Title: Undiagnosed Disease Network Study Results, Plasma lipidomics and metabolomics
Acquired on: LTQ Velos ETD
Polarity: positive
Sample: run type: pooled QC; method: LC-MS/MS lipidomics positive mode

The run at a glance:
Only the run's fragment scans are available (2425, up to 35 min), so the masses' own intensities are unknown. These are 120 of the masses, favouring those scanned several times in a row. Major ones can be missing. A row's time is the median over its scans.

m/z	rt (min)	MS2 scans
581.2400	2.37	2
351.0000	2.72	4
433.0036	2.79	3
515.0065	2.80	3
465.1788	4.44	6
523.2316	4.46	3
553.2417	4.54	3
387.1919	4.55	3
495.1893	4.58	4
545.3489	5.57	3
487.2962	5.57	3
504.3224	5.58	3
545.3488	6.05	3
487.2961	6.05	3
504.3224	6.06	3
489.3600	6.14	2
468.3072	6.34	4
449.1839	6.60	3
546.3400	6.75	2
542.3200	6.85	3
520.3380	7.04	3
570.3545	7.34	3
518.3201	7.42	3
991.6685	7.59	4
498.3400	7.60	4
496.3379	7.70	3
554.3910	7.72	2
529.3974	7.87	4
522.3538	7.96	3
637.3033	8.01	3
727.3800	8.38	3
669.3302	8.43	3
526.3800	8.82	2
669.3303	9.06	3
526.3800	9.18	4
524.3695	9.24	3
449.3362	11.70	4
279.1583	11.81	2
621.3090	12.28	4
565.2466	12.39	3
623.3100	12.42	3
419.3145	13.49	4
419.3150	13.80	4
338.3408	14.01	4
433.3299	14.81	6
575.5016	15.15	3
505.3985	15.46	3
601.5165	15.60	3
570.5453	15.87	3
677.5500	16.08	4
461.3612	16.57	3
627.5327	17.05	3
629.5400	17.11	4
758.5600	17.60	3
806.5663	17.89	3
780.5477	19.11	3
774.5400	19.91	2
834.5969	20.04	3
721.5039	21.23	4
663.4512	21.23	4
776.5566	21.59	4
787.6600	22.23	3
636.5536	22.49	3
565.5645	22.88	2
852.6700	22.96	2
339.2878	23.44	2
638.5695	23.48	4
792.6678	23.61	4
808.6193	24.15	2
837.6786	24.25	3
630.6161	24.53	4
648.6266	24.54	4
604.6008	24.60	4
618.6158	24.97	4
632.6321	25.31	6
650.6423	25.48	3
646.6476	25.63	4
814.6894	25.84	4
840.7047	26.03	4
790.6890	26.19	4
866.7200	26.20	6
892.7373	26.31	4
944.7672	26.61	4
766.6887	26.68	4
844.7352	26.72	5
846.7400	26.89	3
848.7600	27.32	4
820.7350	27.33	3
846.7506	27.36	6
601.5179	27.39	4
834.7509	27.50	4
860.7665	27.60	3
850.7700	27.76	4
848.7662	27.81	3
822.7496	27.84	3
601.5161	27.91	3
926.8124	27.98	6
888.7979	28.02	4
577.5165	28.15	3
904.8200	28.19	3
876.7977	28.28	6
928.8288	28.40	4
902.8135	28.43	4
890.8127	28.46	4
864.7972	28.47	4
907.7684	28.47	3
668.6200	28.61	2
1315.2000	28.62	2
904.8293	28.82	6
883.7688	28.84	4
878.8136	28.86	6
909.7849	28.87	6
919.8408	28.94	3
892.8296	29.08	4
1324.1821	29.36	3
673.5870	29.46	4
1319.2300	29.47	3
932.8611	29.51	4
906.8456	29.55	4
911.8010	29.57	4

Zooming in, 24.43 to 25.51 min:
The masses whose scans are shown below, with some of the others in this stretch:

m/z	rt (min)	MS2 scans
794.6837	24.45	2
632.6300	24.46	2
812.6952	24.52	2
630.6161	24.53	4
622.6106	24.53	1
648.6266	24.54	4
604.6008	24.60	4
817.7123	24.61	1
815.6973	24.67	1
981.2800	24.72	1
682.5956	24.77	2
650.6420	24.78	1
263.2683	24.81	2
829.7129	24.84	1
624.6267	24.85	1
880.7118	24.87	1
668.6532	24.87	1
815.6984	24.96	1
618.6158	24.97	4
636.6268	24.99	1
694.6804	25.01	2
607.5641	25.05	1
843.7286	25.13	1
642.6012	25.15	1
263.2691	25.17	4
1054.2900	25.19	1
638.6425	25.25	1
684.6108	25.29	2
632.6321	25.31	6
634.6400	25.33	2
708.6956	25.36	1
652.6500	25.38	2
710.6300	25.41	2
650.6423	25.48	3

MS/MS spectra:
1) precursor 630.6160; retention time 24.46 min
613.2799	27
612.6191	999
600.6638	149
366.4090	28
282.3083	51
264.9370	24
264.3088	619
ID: Ion formula C42H80NO2+; adduct and structure open. A better scan would help confirm this. Some main peaks are unassigned, so the spectrum may be mixed.

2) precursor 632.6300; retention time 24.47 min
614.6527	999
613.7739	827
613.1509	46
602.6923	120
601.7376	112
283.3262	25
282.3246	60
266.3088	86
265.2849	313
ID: Ion formula C42H82NO2+; adduct and structure open. A better scan would help confirm this. Some main peaks are unassigned, so the spectrum may be mixed.

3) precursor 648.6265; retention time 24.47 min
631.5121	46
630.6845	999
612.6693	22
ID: Reads as inorganic or metal-containing ion. (p = 0.65)

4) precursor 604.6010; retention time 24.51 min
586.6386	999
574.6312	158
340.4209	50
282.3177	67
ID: Ion formula probably C40H78NO2+. A better scan would help confirm this. Some main peaks are unassigned, so the spectrum may be mixed.

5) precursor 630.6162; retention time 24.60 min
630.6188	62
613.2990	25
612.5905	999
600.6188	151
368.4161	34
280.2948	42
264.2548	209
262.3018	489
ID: Ion formula probably C42H80NO2+. A better scan would help confirm this. Some main peaks are unassigned, so the spectrum may be mixed.

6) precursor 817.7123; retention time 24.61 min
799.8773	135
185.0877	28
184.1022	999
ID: Ion formula C47H98N2O6P+; adduct and structure open. A better scan would help confirm this.

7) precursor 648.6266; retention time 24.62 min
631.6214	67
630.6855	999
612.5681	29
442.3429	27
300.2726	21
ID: Ion formula C42H82NO3+; adduct and structure open. A better scan would help confirm this. Some main peaks are unassigned, so the spectrum may be mixed.

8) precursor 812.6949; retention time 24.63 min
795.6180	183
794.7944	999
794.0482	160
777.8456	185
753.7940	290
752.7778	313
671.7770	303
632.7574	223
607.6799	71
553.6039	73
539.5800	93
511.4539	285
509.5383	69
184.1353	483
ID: Ion formula probably C48H94NO8+. A better scan would help confirm this.

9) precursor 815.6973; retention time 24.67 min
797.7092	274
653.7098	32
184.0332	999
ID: Ion formula probably C47H96N2O6P+. Some main peaks are unassigned, so the spectrum may be mixed.

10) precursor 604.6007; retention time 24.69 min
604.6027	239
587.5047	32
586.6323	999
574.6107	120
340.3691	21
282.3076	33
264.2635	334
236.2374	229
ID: Ion formula probably C40H78NO2+. Some main peaks are unassigned, so the spectrum may be mixed.

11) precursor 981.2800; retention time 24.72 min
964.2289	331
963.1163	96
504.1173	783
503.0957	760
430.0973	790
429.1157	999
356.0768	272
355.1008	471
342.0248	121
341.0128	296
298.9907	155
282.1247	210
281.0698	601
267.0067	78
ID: Ion formula probably C45H51NNaO22+. What was isolated is the M+1 isotope of that ion. (p = 0.69)

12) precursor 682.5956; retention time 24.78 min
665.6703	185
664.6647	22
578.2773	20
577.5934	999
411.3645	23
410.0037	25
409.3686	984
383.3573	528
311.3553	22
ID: Ion formula probably C41H80NO6+.

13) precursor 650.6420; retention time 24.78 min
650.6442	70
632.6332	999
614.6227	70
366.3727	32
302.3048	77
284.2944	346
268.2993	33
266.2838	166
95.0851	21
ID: Tentatively the lipid Cer 42:1;O2 (C42H83NO3, [M+H]+). (p = 0.67).
Fragment ions:
- m/z 266.2838 C18H36N+
- m/z 284.2944 C18H38NO+
- m/z 302.3048 C18H40NO2+
- m/z 614.6227 C42H80NO+ (2 H2O lost)
- m/z 632.6332 C42H82NO2+ (H2O lost)
- m/z 650.6442 C42H84NO3+ (precursor)

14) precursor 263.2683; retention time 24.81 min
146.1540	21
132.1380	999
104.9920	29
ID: Ion formula probably C14H35N2O2+. (p = 0.74).
Fragment ions:
- m/z 132.1380 C7H18NO+

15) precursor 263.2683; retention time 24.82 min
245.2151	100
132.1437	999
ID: Ion formula probably C14H35N2O2+. A better scan would help confirm this. Some main peaks are unassigned, so the spectrum may be mixed.

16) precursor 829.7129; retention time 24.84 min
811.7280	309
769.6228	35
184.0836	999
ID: Ion formula probably C48H98N2O6P+. (p = 0.56).
Fragment ions:
- m/z 184.0836 C8H12N2O3+•

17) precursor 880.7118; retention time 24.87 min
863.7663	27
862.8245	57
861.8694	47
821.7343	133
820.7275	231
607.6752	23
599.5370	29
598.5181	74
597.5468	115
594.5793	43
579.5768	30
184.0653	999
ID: Lipid PC O-44:4 (C52H98NO7P, [M+H]+); chains and positions are not fixed. A better scan would help confirm this. (p = 0.91).
Fragment ions:
- m/z 594.5793 C38H76NO3+
- m/z 597.5468 C40H71NO2+•
- m/z 598.5181 C39H68NO3+

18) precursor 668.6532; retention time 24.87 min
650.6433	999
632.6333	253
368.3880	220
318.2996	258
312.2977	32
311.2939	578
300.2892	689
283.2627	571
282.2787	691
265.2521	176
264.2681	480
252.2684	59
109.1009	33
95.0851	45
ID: Probably Cer 42:0;O3, C42H85NO4, as [M+H]+. (p = 0.75).
Fragment ions:
- m/z 95.0851 C7H11+
- m/z 252.2684 C17H34N+
- m/z 264.2681 C18H34N+
- m/z 265.2521 C18H33O+
- m/z 282.2787 C18H36NO+
- m/z 283.2627 C18H35O2+
- m/z 300.2892 C18H38NO2+
- m/z 311.2939 C20H39O2+
- m/z 318.2996 C18H40NO3+
- m/z 368.3880 C24H50NO+
- m/z 632.6333 C42H82NO2+ (2 H2O lost)
- m/z 650.6433 C42H84NO3+ (H2O lost)

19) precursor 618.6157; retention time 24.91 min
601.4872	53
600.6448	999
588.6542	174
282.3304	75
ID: Reads as inorganic or metal-containing ion. (p = 0.80)

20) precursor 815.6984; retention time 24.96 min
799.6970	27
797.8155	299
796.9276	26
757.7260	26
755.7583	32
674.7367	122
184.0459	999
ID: Ion formula probably C47H96N2O6P+. Some main peaks are unassigned, so the spectrum may be mixed.

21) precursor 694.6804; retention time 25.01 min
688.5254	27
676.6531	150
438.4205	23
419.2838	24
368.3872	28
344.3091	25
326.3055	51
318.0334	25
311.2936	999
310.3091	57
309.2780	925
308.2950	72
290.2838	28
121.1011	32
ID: Candidate ion formulas, none certain: C43H88N3O3+ 0.65. Top candidate: [M+H]+ of C43H87N3O3. If C43H88N3O3+: peaks explained: 326.3055 C20H40NO2+, 311.2936 C20H39O2+, 310.3091 C20H40NO+, 309.2780 C20H37O2+, 308.2950 C20H38NO+.

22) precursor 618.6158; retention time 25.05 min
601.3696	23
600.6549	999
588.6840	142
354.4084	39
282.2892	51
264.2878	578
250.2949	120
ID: Reads as inorganic or metal-containing ion. (p = 0.80)

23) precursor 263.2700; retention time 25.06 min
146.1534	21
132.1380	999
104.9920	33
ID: Ion formula probably C14H35N2O2+. (p = 0.74).
Fragment ions:
- m/z 132.1380 C7H18NO+

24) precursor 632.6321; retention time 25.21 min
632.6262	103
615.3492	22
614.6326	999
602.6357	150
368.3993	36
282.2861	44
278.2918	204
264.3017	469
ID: Ion formula probably C42H82NO2+. A better scan would help confirm this. Some main peaks are unassigned, so the spectrum may be mixed.

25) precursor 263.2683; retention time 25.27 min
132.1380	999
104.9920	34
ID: Ion formula probably C14H35N2O2+. (p = 0.74).
Fragment ions:
- m/z 132.1380 C7H18NO+

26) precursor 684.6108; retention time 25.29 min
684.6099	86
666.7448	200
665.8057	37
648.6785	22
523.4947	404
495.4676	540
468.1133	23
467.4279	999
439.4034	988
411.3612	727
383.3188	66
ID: Ion formula C41H82NO6+; adduct and structure open. A better scan would help confirm this.

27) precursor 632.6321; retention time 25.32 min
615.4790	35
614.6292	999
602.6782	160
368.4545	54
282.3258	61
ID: Ion formula probably C42H82NO2+.

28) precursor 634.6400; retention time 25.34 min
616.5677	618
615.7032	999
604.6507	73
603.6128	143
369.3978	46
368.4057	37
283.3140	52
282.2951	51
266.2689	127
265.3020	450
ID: Reads as inorganic or metal-containing ion. (p = 0.80)

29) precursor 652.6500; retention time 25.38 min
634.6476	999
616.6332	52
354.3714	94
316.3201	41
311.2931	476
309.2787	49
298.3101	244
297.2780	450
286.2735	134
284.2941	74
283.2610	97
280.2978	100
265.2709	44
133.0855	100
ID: Ion formula probably C42H84NO3+. What was isolated is the M+2 isotope of that ion. (p = 0.57)

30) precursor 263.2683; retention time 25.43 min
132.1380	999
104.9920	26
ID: Ion formula probably C14H35N2O2+. (p = 0.74).
Fragment ions:
- m/z 132.1380 C7H18NO+

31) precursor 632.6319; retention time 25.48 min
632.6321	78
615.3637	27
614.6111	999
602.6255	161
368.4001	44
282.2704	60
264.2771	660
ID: Ion formula C42H82NO2+; adduct and structure open. A better scan would help confirm this. Some main peaks are unassigned, so the spectrum may be mixed.

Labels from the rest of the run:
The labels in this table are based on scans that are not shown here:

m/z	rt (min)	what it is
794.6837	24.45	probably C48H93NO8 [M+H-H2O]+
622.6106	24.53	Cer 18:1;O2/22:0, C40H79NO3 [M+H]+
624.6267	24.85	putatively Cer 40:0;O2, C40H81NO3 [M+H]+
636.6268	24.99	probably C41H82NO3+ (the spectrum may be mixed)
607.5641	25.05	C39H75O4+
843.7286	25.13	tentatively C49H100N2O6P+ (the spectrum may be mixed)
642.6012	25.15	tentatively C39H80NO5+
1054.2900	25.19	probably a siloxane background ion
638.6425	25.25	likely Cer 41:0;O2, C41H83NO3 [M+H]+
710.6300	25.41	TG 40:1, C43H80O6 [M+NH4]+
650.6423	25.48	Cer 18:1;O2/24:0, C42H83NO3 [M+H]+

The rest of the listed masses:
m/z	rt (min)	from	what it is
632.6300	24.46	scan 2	probably C42H82NO2+ (the spectrum may be mixed)
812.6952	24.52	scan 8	tentatively C48H94NO8+
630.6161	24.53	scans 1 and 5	probably C42H80NO2+ (the spectrum may be mixed)
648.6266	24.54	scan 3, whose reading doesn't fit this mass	unlabelled
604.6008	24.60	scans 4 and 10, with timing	probably [M+H-H2O]+ of the molecule that gives 622.6106 (Cer 18:1;O2/22:0)
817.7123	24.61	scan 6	probably C47H98N2O6P+
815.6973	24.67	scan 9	tentatively C47H96N2O6P+ (the spectrum may be mixed)
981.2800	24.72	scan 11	perhaps an isotope peak of C45H51NNaO22+
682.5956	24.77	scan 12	tentatively C41H80NO6+
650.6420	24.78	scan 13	tentatively Cer 42:1;O2, C42H83NO3 [M+H]+
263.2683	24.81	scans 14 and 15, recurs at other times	tentatively C14H35N2O2+ (perhaps background, or a peak's tail)
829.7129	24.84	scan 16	tentatively C48H98N2O6P+
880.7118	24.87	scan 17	likely PC O-44:4, C52H98NO7P [M+H]+
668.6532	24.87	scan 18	likely Cer 42:0;O3, C42H85NO4 [M+H]+
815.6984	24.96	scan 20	tentatively C47H96N2O6P+ (the spectrum may be mixed)
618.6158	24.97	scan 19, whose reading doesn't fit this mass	unlabelled
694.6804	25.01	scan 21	unlabelled
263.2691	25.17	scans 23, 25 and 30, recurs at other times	tentatively C14H35N2O2+ (perhaps background, or a peak's tail)
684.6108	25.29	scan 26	probably C41H82NO6+
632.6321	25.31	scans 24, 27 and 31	tentatively C42H82NO2+ (the spectrum may be mixed)
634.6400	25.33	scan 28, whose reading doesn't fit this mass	unlabelled
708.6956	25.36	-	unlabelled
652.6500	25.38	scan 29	perhaps an isotope peak of C42H84NO3+

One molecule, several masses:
- At 24.53 min, 2 masses probably come from one molecule, Cer 18:1;O2/22:0 (C40H79NO3): 622.6106 [M+H]+ and 604.6008 [M+H-H2O]+.